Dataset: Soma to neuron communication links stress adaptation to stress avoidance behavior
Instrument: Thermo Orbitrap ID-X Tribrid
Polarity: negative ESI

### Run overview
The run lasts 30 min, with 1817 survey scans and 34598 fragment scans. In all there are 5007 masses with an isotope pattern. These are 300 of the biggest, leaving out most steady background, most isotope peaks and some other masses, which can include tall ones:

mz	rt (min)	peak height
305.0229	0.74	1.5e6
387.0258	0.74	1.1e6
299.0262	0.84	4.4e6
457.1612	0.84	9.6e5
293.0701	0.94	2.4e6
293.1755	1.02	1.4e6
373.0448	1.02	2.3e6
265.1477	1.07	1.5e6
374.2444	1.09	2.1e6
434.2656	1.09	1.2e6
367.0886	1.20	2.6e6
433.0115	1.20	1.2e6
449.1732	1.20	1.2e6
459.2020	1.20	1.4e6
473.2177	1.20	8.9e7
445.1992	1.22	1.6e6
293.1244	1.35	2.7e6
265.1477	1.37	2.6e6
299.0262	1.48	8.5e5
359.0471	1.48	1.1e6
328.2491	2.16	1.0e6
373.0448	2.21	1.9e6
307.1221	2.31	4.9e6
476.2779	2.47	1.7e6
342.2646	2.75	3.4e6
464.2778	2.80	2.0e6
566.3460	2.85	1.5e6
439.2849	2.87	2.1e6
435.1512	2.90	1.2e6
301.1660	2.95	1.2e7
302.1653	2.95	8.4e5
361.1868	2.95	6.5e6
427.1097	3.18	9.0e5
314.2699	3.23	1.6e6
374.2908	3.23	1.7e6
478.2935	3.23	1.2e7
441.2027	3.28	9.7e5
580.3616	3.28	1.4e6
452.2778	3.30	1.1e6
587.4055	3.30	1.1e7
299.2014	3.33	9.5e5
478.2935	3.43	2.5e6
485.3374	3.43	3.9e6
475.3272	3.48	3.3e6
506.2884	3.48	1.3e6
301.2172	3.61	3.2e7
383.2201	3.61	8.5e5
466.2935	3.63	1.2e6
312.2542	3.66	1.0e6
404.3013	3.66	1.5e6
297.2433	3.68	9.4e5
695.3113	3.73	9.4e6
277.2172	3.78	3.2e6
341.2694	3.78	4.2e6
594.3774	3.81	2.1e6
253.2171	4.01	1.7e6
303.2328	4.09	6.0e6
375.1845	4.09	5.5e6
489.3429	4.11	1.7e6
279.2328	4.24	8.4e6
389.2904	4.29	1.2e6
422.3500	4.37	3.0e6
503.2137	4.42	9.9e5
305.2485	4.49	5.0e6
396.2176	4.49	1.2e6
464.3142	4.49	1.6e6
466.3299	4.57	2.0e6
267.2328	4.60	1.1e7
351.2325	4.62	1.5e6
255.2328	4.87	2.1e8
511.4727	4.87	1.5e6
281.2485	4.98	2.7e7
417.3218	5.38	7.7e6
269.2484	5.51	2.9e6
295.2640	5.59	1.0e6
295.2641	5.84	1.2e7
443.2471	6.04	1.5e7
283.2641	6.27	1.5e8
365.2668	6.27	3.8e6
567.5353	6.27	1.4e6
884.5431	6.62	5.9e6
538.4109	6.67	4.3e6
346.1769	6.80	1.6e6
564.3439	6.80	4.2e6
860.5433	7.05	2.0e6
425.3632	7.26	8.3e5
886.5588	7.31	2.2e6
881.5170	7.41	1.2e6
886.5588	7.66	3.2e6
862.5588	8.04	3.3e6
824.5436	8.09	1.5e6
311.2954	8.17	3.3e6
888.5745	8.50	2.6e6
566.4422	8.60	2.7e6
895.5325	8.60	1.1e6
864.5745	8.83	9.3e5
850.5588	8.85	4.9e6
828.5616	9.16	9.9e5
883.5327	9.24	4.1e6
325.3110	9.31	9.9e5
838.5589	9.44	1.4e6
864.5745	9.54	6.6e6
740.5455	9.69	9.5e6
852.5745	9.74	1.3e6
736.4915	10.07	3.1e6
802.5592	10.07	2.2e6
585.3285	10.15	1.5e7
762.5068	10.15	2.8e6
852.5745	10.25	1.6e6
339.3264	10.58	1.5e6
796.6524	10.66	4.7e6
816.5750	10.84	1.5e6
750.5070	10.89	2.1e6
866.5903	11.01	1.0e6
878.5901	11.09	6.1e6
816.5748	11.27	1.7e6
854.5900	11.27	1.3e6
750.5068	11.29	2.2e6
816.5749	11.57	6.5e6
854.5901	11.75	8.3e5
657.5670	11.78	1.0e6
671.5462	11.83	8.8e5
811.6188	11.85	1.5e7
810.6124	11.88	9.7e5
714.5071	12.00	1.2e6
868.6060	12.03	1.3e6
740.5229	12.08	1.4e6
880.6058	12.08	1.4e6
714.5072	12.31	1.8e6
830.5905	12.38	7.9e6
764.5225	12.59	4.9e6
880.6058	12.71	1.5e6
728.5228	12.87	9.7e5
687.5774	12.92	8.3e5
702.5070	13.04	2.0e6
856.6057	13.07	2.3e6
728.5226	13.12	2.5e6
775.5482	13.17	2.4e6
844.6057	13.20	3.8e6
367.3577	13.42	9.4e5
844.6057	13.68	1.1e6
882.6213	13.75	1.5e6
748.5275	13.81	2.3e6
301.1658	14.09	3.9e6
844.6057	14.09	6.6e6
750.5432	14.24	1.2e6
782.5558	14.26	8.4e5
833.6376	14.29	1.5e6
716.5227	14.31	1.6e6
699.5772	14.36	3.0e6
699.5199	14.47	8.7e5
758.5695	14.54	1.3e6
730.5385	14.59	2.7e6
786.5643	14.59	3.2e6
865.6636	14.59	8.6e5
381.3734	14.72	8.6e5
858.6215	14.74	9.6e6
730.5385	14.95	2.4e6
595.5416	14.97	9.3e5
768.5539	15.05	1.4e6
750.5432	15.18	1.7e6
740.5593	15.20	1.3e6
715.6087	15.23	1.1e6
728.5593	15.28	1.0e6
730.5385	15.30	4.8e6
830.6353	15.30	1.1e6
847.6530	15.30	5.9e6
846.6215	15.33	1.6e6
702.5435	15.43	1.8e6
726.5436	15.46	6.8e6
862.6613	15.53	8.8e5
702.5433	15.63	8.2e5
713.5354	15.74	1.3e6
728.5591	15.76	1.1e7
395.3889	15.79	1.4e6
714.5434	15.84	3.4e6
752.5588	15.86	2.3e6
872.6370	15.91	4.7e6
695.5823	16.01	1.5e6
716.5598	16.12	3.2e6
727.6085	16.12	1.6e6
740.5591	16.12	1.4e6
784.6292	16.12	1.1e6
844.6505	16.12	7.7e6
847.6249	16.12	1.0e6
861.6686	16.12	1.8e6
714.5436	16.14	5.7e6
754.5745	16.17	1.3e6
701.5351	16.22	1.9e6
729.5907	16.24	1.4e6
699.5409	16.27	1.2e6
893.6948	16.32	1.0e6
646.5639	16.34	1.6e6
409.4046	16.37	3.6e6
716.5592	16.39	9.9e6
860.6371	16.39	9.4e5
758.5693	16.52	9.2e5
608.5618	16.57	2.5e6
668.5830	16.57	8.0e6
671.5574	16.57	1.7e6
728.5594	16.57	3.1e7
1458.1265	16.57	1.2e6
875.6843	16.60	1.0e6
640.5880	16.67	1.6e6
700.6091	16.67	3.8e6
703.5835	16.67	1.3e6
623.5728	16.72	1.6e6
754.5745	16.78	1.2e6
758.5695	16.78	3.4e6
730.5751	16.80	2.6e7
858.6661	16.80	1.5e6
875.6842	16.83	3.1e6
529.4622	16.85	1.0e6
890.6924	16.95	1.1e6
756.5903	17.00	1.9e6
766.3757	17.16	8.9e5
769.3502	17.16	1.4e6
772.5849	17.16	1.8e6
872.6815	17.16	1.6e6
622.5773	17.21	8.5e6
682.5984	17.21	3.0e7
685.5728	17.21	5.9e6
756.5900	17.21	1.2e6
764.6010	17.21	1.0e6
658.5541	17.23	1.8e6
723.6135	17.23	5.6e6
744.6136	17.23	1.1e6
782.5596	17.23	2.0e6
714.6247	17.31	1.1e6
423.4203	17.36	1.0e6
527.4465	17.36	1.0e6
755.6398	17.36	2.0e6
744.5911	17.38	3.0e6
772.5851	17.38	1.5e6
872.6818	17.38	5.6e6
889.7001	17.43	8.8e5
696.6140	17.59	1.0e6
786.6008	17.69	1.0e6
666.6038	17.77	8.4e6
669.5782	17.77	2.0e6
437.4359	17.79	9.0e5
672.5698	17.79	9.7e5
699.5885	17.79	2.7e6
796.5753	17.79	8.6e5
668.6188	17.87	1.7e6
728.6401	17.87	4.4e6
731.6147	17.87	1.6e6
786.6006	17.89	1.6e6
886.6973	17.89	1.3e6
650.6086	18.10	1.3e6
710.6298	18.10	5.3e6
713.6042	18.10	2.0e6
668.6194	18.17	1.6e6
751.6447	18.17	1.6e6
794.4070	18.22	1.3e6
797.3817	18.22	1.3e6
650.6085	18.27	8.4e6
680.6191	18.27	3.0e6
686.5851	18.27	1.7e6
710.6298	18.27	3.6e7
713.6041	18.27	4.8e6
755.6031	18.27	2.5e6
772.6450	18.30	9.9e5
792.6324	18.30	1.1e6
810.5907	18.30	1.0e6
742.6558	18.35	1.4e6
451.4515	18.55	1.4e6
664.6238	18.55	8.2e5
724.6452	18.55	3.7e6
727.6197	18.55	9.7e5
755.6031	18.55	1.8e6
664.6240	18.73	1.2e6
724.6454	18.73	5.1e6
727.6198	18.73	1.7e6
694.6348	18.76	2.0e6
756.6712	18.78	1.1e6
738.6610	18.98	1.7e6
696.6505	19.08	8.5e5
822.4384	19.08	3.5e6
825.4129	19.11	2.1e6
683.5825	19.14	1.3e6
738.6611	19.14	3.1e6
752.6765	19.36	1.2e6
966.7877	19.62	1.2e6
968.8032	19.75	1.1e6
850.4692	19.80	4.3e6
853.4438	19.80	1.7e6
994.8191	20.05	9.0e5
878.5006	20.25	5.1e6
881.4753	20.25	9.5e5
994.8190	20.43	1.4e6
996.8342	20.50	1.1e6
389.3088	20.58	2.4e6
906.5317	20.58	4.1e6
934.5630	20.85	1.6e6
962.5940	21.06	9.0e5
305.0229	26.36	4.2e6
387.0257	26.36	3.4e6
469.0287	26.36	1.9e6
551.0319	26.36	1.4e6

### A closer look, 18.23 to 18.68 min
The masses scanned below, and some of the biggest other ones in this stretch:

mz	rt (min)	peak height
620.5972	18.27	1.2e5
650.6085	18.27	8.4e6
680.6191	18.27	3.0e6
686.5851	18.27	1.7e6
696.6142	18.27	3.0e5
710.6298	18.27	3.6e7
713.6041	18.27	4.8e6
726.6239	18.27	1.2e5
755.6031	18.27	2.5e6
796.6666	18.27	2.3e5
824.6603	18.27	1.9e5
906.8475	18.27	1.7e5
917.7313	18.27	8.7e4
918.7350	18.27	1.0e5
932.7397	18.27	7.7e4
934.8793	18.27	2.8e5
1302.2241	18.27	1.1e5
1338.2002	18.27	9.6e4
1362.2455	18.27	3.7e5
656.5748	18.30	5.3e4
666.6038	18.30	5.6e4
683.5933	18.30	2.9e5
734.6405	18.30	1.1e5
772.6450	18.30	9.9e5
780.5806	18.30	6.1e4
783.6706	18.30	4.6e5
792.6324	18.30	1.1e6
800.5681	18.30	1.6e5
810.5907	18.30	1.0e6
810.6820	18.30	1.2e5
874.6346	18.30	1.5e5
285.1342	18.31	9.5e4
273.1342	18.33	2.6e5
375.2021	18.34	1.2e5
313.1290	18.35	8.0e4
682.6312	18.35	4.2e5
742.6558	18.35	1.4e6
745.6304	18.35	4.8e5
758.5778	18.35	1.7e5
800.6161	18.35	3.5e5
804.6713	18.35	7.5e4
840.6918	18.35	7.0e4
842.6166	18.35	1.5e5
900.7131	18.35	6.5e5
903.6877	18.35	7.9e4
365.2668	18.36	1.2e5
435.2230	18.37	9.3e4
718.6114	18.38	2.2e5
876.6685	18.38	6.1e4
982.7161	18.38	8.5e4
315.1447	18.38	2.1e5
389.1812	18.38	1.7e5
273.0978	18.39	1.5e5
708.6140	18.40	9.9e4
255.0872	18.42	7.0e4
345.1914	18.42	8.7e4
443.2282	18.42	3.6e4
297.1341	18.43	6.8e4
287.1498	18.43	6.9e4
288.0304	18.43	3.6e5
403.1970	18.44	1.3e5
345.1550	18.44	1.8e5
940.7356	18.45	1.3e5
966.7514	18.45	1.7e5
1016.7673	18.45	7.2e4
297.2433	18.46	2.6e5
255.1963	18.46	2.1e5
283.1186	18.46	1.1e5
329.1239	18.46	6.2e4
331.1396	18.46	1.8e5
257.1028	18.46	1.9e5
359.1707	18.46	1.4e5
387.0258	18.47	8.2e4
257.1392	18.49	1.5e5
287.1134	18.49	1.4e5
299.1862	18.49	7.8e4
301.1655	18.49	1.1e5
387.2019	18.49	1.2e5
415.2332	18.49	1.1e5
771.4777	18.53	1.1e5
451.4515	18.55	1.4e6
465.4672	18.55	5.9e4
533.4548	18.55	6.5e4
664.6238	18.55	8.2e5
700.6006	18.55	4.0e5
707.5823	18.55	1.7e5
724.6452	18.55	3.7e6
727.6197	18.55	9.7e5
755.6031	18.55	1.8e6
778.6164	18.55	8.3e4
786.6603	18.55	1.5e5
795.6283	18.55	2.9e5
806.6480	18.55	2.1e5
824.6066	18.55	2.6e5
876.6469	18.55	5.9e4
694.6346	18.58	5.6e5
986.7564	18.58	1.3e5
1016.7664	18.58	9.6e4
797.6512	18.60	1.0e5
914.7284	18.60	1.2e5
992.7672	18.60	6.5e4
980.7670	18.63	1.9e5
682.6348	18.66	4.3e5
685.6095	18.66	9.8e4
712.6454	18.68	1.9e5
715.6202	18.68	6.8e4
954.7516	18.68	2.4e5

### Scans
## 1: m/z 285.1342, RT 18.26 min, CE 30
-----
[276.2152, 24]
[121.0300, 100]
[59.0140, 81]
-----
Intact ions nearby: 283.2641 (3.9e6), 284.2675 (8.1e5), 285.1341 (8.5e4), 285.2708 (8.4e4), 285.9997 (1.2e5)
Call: Ion formula C14H21O6-; adduct and structure open. Confidence 0.94.
Assigned peaks: 121.0300 C7H5O2- | 59.0140 C2H3O2-

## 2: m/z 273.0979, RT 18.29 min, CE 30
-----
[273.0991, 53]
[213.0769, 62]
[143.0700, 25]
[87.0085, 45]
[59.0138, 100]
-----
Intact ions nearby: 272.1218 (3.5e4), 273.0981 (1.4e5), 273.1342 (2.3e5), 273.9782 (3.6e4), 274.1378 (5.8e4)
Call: Ion formula C12H17O7-; adduct and structure open. Confidence 0.99.
Assigned peaks: 273.0991 C12H17O7- precursor | 213.0769 C10H13O5- loss of C2H4O2 | 87.0085 C3H3O3- | 59.0138 C2H3O2-

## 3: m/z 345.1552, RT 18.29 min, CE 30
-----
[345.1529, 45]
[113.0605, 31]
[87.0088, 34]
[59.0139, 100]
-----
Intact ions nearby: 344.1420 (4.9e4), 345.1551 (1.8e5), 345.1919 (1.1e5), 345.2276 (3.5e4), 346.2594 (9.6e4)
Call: Ion formula C16H25O8-; adduct and structure open. Confidence 0.97.
Assigned peaks: 345.1529 C16H25O8- precursor | 113.0605 C6H9O2- | 87.0088 C3H3O3- | 59.0139 C2H3O2-

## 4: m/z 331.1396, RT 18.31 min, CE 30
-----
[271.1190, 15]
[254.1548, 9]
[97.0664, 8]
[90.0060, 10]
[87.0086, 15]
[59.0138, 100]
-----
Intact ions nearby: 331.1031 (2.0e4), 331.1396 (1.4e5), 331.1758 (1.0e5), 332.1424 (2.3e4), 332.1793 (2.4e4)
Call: Ion formula C15H23O8-; adduct and structure open. Confidence 0.99.
Assigned peaks: 271.1190 C13H19O6- loss of C2H4O2 | 97.0664 C6H9O- | 87.0086 C3H3O3- | 59.0138 C2H3O2-

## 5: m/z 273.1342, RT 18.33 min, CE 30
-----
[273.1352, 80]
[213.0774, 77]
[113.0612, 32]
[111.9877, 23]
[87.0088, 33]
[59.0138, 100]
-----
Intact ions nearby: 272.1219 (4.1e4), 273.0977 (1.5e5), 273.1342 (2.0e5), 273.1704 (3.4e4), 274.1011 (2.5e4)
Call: Ion formula C13H21O6-; adduct and structure open. Confidence 0.99.
Assigned peaks: 273.1352 C13H21O6- precursor | 213.0774 C10H13O5- loss of C3H8O | 113.0612 C6H9O2- | 87.0088 C3H3O3- | 59.0138 C2H3O2-

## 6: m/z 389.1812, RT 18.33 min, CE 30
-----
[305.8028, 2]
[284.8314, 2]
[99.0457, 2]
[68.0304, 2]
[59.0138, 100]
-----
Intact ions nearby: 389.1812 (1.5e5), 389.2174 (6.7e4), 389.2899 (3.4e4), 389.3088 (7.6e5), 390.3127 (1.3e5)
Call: Ion formula C18H29O9-; adduct and structure open. Confidence 0.94.
Assigned peaks: 59.0138 C2H3O2-

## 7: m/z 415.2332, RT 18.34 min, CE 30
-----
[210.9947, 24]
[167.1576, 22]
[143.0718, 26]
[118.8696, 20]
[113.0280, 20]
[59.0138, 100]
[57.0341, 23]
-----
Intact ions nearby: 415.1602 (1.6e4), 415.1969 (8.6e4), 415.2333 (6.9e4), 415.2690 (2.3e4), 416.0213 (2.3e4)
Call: Ion formula C21H35O8-; adduct and structure open. Confidence 0.99.
Assigned peaks: 143.0718 C7H11O3- | 59.0138 C2H3O2- | 57.0341 C3H5O-

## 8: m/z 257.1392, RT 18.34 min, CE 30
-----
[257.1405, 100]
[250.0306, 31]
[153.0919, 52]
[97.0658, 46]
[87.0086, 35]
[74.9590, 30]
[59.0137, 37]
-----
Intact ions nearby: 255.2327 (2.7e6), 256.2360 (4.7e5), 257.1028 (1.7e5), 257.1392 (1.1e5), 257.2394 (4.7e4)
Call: Ion formula C13H21O5-; adduct and structure open. Confidence 0.97.
Assigned peaks: 257.1405 C13H21O5- precursor | 153.0919 C9H13O2- | 97.0658 C6H9O- | 87.0086 C3H3O3- | 59.0137 C2H3O2-

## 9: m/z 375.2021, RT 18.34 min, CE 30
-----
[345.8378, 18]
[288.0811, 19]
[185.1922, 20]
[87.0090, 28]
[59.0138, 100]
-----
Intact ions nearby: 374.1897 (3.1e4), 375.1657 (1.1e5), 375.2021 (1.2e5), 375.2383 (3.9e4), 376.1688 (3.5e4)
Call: Ion formula C18H31O8-; adduct and structure open. Confidence 0.94.
Assigned peaks: 87.0090 C3H3O3- | 59.0138 C2H3O2-

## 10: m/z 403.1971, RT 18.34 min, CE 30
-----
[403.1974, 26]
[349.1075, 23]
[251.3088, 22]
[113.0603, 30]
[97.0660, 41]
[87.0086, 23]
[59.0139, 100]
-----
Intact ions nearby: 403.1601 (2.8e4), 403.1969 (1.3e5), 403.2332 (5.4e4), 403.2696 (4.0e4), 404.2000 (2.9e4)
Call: Ion formula C19H31O9-; adduct and structure open. Confidence 0.99.
Assigned peaks: 403.1974 C19H31O9- precursor | 113.0603 C6H9O2- | 97.0660 C6H9O- | 87.0086 C3H3O3- | 59.0139 C2H3O2-

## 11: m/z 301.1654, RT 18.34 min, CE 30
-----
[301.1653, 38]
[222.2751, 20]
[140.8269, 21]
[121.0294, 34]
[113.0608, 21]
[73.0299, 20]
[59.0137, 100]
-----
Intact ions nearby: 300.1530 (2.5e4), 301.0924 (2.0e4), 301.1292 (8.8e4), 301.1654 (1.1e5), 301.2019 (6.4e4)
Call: Ion formula C15H25O6-; adduct and structure open. Confidence 1.00.
Assigned peaks: 301.1653 C15H25O6- precursor | 121.0294 C7H5O2- | 113.0608 C6H9O2- | 73.0299 C3H5O2- | 59.0137 C2H3O2-

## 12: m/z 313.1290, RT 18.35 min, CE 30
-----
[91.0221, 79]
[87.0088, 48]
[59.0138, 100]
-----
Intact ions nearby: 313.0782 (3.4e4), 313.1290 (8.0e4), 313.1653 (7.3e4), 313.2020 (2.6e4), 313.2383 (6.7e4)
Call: Ion formula C15H21O7-; adduct and structure open. Another ion of the same compound would help confirm this. Confidence 0.96.
Assigned peaks: 87.0088 C3H3O3- | 59.0138 C2H3O2-

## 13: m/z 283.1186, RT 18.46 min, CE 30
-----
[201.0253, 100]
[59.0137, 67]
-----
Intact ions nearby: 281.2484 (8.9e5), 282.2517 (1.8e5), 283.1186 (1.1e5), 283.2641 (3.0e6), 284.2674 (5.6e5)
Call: Tentative composition C14H19O6-. Another ion of the same compound would help confirm this. The spectrum may be mixed.

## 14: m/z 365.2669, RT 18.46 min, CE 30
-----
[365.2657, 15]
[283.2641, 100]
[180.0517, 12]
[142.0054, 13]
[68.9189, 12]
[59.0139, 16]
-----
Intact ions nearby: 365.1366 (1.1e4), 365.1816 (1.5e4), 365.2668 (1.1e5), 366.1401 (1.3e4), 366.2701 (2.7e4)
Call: Ranked ion formulas (unconfirmed): C20H36F3O2- 0.11.

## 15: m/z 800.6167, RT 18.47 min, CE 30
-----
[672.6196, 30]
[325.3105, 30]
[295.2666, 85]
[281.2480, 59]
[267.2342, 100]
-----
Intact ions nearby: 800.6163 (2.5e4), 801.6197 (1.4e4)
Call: Tentative composition C45H87NO8P-.

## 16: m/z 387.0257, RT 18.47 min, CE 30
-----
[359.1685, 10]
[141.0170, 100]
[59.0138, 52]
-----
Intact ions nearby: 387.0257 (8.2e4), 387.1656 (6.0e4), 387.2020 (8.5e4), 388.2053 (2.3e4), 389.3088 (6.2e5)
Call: Reads as salt cluster ion (C10H15O10Na4-). A better scan would help confirm this. Confidence 0.81. The spectrum may be mixed.

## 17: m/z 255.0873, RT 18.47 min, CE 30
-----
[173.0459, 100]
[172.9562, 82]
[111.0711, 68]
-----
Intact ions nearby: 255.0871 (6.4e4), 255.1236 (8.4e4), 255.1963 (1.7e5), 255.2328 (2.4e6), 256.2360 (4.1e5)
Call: Tentative composition C12H15O6-. A better scan would help confirm this. The spectrum may be mixed.

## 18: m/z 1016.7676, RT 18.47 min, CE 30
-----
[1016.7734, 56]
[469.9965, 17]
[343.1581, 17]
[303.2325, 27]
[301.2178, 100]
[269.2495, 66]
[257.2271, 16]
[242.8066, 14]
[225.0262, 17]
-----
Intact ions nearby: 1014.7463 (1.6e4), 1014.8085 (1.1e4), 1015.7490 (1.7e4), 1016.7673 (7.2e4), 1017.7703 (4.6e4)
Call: Tentatively CCC=CCC=CCC=CCC=CCC=CCCCC(=O)OC(COC(=O)CCCCCCCCCCCCCCCC)COP(=O)(O)OCCNC(=O)CCCCCCCCCCCCCCCCC or a related isomer (C60H108NO9P, [M-H]-). Confidence 0.52. Likely class: Glycerophospholipids.
Ranked candidates for C60H108NO9P [M-H]-: CCC=CCC=CCC=CCC=CCC=CCCCC(=O)OC(COC(=O)CCCCCCCCCCCCCCCC)COP(=O)(O)OCCNC(=O)CCCCCCCCCCCCCCCCC: 0.37 | CCC=CCC=CCC=CCC=CCC=CCCCC(=O)OCC(COP(=O)(O)OCCNC(=O)CCCCCCCCCCCCCCCCC)OC(=O)CCCCCCCCCCCCCCCC: 0.17 | CCC=CCC=CCC=CCC=CCC=CCCCC(=O)OCC(COP(=O)(O)OCCNC(=O)CCCCCCCCCCCCCCC)OC(=O)CCCCCCCCCCCCCCCCCC: 0.05 | CCC=CCC=CCC=CCC=CCC=CCCCC(=O)OCC(COP(=O)(O)OCCNC(=O)CCCCCCCCCCCCC)OC(=O)CCCCCCCCCCCCCCCCCCCC: 0.04 | something else: 0.37
Assigned peaks: 1016.7734 C60H107NO9P- precursor | 343.1581 C23H21NO2-• | 303.2325 C20H31O2- | 301.2178 C20H29O2- | 269.2495 C17H33O2- | 257.2271 C19H29-

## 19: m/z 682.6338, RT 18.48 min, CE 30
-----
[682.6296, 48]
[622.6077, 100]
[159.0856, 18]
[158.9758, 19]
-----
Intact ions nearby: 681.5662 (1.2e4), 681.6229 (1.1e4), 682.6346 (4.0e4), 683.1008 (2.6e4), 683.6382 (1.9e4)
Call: Tentative composition C42H84NO5-. Some main peaks are unassigned, so the spectrum may be mixed. The spectrum may be mixed.

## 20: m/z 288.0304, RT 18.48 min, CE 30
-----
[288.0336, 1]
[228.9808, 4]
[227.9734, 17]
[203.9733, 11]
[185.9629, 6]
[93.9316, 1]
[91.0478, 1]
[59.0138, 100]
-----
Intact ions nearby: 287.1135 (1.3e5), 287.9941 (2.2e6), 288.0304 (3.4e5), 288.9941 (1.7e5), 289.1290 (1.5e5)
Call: Ranked ion formulas (unconfirmed): C7H15NO7PS- 0.10. The spectrum may be mixed.

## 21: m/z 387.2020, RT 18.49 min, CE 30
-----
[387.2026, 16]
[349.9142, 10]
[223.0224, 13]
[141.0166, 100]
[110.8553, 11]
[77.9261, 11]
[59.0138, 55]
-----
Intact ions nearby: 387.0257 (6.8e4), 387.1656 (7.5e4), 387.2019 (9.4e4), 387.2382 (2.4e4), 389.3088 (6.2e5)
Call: Tentative composition C19H31O8-. A better scan would help confirm this. Some main peaks are unassigned, so the spectrum may be mixed. The spectrum may be mixed.

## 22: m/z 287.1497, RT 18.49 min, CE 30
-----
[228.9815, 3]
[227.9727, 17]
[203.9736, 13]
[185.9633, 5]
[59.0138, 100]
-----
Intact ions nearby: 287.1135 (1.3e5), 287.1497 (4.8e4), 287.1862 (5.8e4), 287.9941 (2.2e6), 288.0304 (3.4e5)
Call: Tentative composition C14H23O6-. Confidence 0.57. The spectrum may be mixed.
Assigned peaks: 59.0138 C2H3O2-

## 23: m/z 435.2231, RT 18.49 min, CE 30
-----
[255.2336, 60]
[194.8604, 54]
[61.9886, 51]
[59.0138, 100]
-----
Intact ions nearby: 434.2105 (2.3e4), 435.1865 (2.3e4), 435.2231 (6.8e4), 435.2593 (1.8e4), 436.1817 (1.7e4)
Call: Tentative composition C20H35O10-. A better scan would help confirm this. Confidence 0.76.
Assigned peaks: 255.2336 C16H31O2- | 59.0138 C2H3O2-

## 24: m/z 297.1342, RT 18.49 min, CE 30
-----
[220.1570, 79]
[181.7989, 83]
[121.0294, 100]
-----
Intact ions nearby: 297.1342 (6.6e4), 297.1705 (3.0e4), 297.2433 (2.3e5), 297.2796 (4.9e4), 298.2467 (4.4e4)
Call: Tentative composition C15H21O6-. A better scan would help confirm this. The spectrum may be mixed.

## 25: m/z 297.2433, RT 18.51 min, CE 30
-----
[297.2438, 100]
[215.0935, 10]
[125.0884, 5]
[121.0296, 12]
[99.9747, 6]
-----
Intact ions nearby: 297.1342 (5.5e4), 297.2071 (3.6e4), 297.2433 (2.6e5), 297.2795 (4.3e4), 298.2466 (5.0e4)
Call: Ion formula C18H33O3-; adduct and structure open. A better scan would help confirm this.

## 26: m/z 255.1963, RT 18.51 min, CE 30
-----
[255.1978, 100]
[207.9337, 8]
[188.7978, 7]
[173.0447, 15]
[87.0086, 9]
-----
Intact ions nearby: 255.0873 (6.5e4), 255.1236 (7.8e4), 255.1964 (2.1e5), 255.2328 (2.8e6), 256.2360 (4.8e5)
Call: Tentative composition C15H27O3-. The spectrum may be mixed.

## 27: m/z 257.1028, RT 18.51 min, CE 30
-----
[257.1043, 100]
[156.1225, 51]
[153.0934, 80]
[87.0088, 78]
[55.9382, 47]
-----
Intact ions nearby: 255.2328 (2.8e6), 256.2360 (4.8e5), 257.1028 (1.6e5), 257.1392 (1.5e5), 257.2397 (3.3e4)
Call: Ion formula C12H17O6-; adduct and structure open. A better scan would help confirm this. The spectrum may be mixed.

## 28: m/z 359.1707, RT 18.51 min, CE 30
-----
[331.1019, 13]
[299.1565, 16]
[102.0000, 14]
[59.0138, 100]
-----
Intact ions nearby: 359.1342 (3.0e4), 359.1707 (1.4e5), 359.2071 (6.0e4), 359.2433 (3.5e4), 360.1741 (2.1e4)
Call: Tentative composition C17H27O8-. Confidence 0.88.
Assigned peaks: 59.0138 C2H3O2-

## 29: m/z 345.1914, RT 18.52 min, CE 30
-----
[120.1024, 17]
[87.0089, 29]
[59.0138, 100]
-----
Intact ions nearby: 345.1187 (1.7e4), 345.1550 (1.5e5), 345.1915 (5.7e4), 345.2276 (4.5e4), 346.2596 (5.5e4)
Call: Tentative composition C17H29O7-. Confidence 0.72. The spectrum may be mixed.
Assigned peaks: 87.0089 C3H3O3- | 59.0138 C2H3O2-

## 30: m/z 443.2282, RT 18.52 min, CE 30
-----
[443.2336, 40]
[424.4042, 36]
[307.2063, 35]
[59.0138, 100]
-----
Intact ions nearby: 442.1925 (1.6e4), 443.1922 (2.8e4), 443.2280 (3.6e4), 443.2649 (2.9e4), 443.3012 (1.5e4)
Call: Tentative composition C22H35O9-. Another ion of the same compound would help confirm this. Confidence 0.76. The spectrum may be mixed.
Assigned peaks: 443.2336 C22H35O9- precursor | 59.0138 C2H3O2-

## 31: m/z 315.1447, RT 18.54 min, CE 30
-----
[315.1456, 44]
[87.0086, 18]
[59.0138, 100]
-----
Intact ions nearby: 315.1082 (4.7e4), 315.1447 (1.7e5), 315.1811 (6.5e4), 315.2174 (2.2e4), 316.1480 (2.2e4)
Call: Tentative composition C15H23O7-. Confidence 0.68.
Assigned peaks: 315.1456 C15H23O7- precursor | 87.0086 C3H3O3- | 59.0138 C2H3O2-

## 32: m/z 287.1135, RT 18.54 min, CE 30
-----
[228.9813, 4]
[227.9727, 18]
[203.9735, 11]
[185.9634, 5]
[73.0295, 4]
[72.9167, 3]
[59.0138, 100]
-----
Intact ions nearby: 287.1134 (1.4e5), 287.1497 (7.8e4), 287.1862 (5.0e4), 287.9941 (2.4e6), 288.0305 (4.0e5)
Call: Tentative composition C13H19O7-. Confidence 0.56. The spectrum may be mixed.
Assigned peaks: 59.0138 C2H3O2-

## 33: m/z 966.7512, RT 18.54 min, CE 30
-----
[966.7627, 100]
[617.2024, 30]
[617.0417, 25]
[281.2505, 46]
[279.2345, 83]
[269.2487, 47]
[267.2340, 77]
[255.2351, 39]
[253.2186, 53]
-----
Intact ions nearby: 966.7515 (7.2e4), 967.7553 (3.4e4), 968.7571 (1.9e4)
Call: Tentative composition C56H105NO9P-. A better scan would help confirm this.

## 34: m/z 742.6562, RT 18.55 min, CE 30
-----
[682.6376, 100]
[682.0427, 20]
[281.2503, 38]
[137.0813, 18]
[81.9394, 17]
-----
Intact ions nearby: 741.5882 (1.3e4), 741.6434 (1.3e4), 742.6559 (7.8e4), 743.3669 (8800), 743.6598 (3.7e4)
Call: Tentative composition C44H88NO7-.

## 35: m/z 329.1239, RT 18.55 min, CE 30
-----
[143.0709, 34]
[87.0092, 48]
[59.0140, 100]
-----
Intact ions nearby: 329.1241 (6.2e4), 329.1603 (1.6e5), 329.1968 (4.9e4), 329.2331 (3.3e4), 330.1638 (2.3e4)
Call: Tentative composition C15H21O8-. A better scan would help confirm this. Confidence 0.88. The spectrum may be mixed.
Assigned peaks: 143.0709 C7H11O3- | 87.0092 C3H3O3- | 59.0140 C2H3O2-

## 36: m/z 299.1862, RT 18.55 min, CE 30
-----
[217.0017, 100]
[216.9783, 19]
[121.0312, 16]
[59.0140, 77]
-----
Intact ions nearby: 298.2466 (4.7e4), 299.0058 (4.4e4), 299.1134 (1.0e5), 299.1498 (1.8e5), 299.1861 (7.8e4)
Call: Ion formula C16H27O5-; adduct and structure open. Another ion of the same compound would help confirm this. The spectrum may be mixed.

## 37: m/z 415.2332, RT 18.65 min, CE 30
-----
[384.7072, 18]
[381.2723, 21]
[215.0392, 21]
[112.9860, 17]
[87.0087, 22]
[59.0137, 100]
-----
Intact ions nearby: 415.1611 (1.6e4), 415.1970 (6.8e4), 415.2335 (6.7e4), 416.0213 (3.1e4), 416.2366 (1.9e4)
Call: Tentative composition C21H35O8-. Confidence 0.69. The spectrum may be mixed.
Assigned peaks: 87.0087 C3H3O3- | 59.0137 C2H3O2-

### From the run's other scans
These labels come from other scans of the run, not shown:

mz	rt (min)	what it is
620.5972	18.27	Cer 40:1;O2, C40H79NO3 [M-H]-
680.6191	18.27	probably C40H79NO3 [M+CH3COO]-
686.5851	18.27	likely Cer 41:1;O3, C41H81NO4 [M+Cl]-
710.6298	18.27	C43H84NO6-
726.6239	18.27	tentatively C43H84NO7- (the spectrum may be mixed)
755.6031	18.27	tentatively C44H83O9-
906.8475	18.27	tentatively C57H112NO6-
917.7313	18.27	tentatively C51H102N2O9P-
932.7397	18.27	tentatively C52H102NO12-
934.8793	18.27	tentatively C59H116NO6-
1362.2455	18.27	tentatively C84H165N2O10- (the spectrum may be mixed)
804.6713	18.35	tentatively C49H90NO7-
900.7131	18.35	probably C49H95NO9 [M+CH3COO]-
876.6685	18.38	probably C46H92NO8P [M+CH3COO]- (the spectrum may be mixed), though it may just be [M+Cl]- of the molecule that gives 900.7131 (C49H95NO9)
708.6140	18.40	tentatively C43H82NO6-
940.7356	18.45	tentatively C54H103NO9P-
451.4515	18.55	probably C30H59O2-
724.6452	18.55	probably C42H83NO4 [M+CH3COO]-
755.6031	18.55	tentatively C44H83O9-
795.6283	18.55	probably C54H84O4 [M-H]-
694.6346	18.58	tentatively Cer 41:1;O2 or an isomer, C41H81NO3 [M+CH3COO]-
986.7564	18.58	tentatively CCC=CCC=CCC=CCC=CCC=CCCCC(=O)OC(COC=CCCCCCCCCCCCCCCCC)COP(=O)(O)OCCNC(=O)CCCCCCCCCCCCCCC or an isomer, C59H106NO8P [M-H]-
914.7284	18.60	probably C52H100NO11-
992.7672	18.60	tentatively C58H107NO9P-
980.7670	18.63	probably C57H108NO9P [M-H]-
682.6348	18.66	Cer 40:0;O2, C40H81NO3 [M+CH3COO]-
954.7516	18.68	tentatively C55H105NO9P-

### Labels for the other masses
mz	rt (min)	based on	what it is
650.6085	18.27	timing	probably [M-H]- of the molecule that gives 686.5851 (likely Cer 41:1;O3)
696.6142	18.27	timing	probably [M+HCOO]- of the molecule that gives 686.5851 (likely Cer 41:1;O3)
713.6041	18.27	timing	probably [M+NO3]- of the molecule that gives 686.5851 (likely Cer 41:1;O3)
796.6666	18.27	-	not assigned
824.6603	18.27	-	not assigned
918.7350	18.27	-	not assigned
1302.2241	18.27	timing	probably [2M-H]- of the molecule that gives 686.5851 (likely Cer 41:1;O3)
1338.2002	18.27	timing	probably [M+Cl]- of the molecule that gives 1362.2455 (tentatively C82H162N2O8)
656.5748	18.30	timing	probably [M+Cl]- of the molecule that gives 620.5972 (Cer 40:1;O2)
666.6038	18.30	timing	probably [M+HCOO]- of the molecule that gives 620.5972 (Cer 40:1;O2)
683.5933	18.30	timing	probably [M+NO3]- of the molecule that gives 620.5972 (Cer 40:1;O2)
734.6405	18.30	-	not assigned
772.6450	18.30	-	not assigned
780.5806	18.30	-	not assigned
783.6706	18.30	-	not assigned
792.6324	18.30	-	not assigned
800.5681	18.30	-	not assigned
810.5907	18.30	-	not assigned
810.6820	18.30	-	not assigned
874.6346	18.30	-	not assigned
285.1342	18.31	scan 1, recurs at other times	C14H21O6- (perhaps background, or a peak's tail)
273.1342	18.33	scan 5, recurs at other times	C13H21O6- (perhaps background, or a peak's tail)
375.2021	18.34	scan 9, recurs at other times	C18H31O8- (perhaps background, or a peak's tail)
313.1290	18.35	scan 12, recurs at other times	probably C15H21O7- (perhaps background, or a peak's tail)
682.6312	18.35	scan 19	tentatively C42H84NO5- (the spectrum may be mixed)
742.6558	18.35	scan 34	tentatively C44H88NO7-, which with 718.6114 and 745.6304 fits [M+CH3COO]- of C42H85NO5
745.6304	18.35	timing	probably [M+NO3]- of the molecule that gives 742.6558 (tentatively C42H85NO5)
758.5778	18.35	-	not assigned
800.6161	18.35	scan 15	tentatively C45H87NO8P-
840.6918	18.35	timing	probably [M-H]- of the molecule that gives 900.7131 (C49H95NO9)
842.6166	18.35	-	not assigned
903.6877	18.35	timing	probably [M+NO3]- of the molecule that gives 900.7131 (C49H95NO9)
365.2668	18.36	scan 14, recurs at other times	not assigned (perhaps background, or a peak's tail)
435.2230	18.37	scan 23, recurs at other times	tentatively C20H35O10- (perhaps background, or a peak's tail)
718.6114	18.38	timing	probably [M+Cl]- of the molecule that gives 742.6558 (tentatively C42H85NO5)
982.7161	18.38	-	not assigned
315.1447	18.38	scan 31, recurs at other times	tentatively C15H23O7- (perhaps background, or a peak's tail)
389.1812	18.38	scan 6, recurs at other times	C18H29O9- (perhaps background, or a peak's tail)
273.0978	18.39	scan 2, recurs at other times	C12H17O7- (perhaps background, or a peak's tail)
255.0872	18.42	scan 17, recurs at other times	tentatively C12H15O6- (the spectrum may be mixed) (perhaps background, or a peak's tail)
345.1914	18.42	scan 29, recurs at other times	tentatively C17H29O7- (the spectrum may be mixed) (perhaps background, or a peak's tail)
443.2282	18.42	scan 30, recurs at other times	tentatively C22H35O9- (the spectrum may be mixed) (perhaps background, or a peak's tail)
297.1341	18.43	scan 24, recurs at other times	tentatively C15H21O6- (the spectrum may be mixed) (perhaps background, or a peak's tail)
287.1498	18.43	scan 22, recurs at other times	tentatively C14H23O6- (the spectrum may be mixed) (perhaps background, or a peak's tail)
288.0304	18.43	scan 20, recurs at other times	not assigned (perhaps background, or a peak's tail)
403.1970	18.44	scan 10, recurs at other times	C19H31O9- (perhaps background, or a peak's tail)
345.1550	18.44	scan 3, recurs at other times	C16H25O8- (perhaps background, or a peak's tail)
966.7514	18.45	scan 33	tentatively C56H105NO9P-
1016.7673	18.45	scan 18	tentatively CCC=CCC=CCC=CCC=CCC=CCCCC(=O)OC(COC(=O)CCCCCCCCCCCCCCCC)COP(=O)(O)OCCNC(=O)CCCCCCCCCCCCCCCCC or an isomer, C60H108NO9P [M-H]-
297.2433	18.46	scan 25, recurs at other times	probably C18H33O3- (perhaps background, or a peak's tail)
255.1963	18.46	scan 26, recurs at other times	tentatively C15H27O3- (the spectrum may be mixed) (perhaps background, or a peak's tail)
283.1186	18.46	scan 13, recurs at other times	tentatively C14H19O6- (the spectrum may be mixed) (perhaps background, or a peak's tail)
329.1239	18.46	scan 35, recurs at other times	tentatively C15H21O8- (the spectrum may be mixed) (perhaps background, or a peak's tail)
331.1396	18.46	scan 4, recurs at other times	C15H23O8- (perhaps background, or a peak's tail)
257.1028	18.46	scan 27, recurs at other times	probably C12H17O6- (the spectrum may be mixed) (perhaps background, or a peak's tail)
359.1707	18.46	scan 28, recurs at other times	tentatively C17H27O8- (perhaps background, or a peak's tail)
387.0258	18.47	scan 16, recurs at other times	probably a salt cluster ion (perhaps background, or a peak's tail)
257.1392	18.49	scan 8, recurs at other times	C13H21O5- (perhaps background, or a peak's tail)
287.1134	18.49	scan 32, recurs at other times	tentatively C13H19O7- (the spectrum may be mixed) (perhaps background, or a peak's tail)
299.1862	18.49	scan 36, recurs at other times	probably C16H27O5- (the spectrum may be mixed) (perhaps background, or a peak's tail)
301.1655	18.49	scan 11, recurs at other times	C15H25O6- (perhaps background, or a peak's tail)
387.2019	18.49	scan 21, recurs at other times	tentatively C19H31O8- (the spectrum may be mixed) (perhaps background, or a peak's tail)
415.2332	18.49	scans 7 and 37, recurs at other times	C21H35O8- (perhaps background, or a peak's tail)
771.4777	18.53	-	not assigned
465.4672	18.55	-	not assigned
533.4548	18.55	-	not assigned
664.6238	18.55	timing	probably [M-H]- of the molecule that gives 724.6452 (C42H83NO4)
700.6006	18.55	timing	probably [M+Cl]- of the molecule that gives 724.6452 (C42H83NO4)
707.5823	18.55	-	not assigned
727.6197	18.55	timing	probably [M+NO3]- of the molecule that gives 724.6452 (C42H83NO4)
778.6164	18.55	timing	probably [M+CF3COO]- of the molecule that gives 724.6452 (C42H83NO4)
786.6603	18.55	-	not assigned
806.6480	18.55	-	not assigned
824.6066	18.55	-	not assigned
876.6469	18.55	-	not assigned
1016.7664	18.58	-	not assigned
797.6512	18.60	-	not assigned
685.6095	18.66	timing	probably [M+NO3]- of the molecule that gives 682.6348 (Cer 40:0;O2)
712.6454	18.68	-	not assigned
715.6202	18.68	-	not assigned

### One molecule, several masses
- At 18.27 min, 5 masses probably come from one molecule, likely Cer 41:1;O3 (C41H81NO4): 686.5851 [M+Cl]-, 650.6085 [M-H]-, 696.6142 [M+HCOO]-, 713.6041 [M+NO3]- and 1302.2241 [2M-H]-.
- At 18.27 min, 4 masses probably come from one molecule, Cer 40:1;O2 (C40H79NO3): 620.5972 [M-H]-, 666.6038 [M+HCOO]-, 656.5748 [M+Cl]- and 683.5933 [M+NO3]-.
- At 18.27 min, 2 masses probably come from one molecule, C82H162N2O8: 1362.2455 [M+CH3COO]- and 1338.2002 [M+Cl]-.
- At 18.35 min, 3 masses probably come from one molecule, C49H95NO9: 900.7131 [M+CH3COO]-, 840.6918 [M-H]- and 903.6877 [M+NO3]-.
- At 18.35 min, 3 masses probably come from one molecule, C42H85NO5: 742.6558 [M+CH3COO]-, 718.6114 [M+Cl]- and 745.6304 [M+NO3]-.
- At 18.55 min, 5 masses probably come from one molecule, C42H83NO4: 724.6452 [M+CH3COO]-, 664.6238 [M-H]-, 700.6006 [M+Cl]-, 727.6197 [M+NO3]- and 778.6164 [M+CF3COO]-.
- At 18.66 min, 2 masses probably come from one molecule, Cer 40:0;O2 (C40H81NO3): 682.6348 [M+CH3COO]- and 685.6095 [M+NO3]-.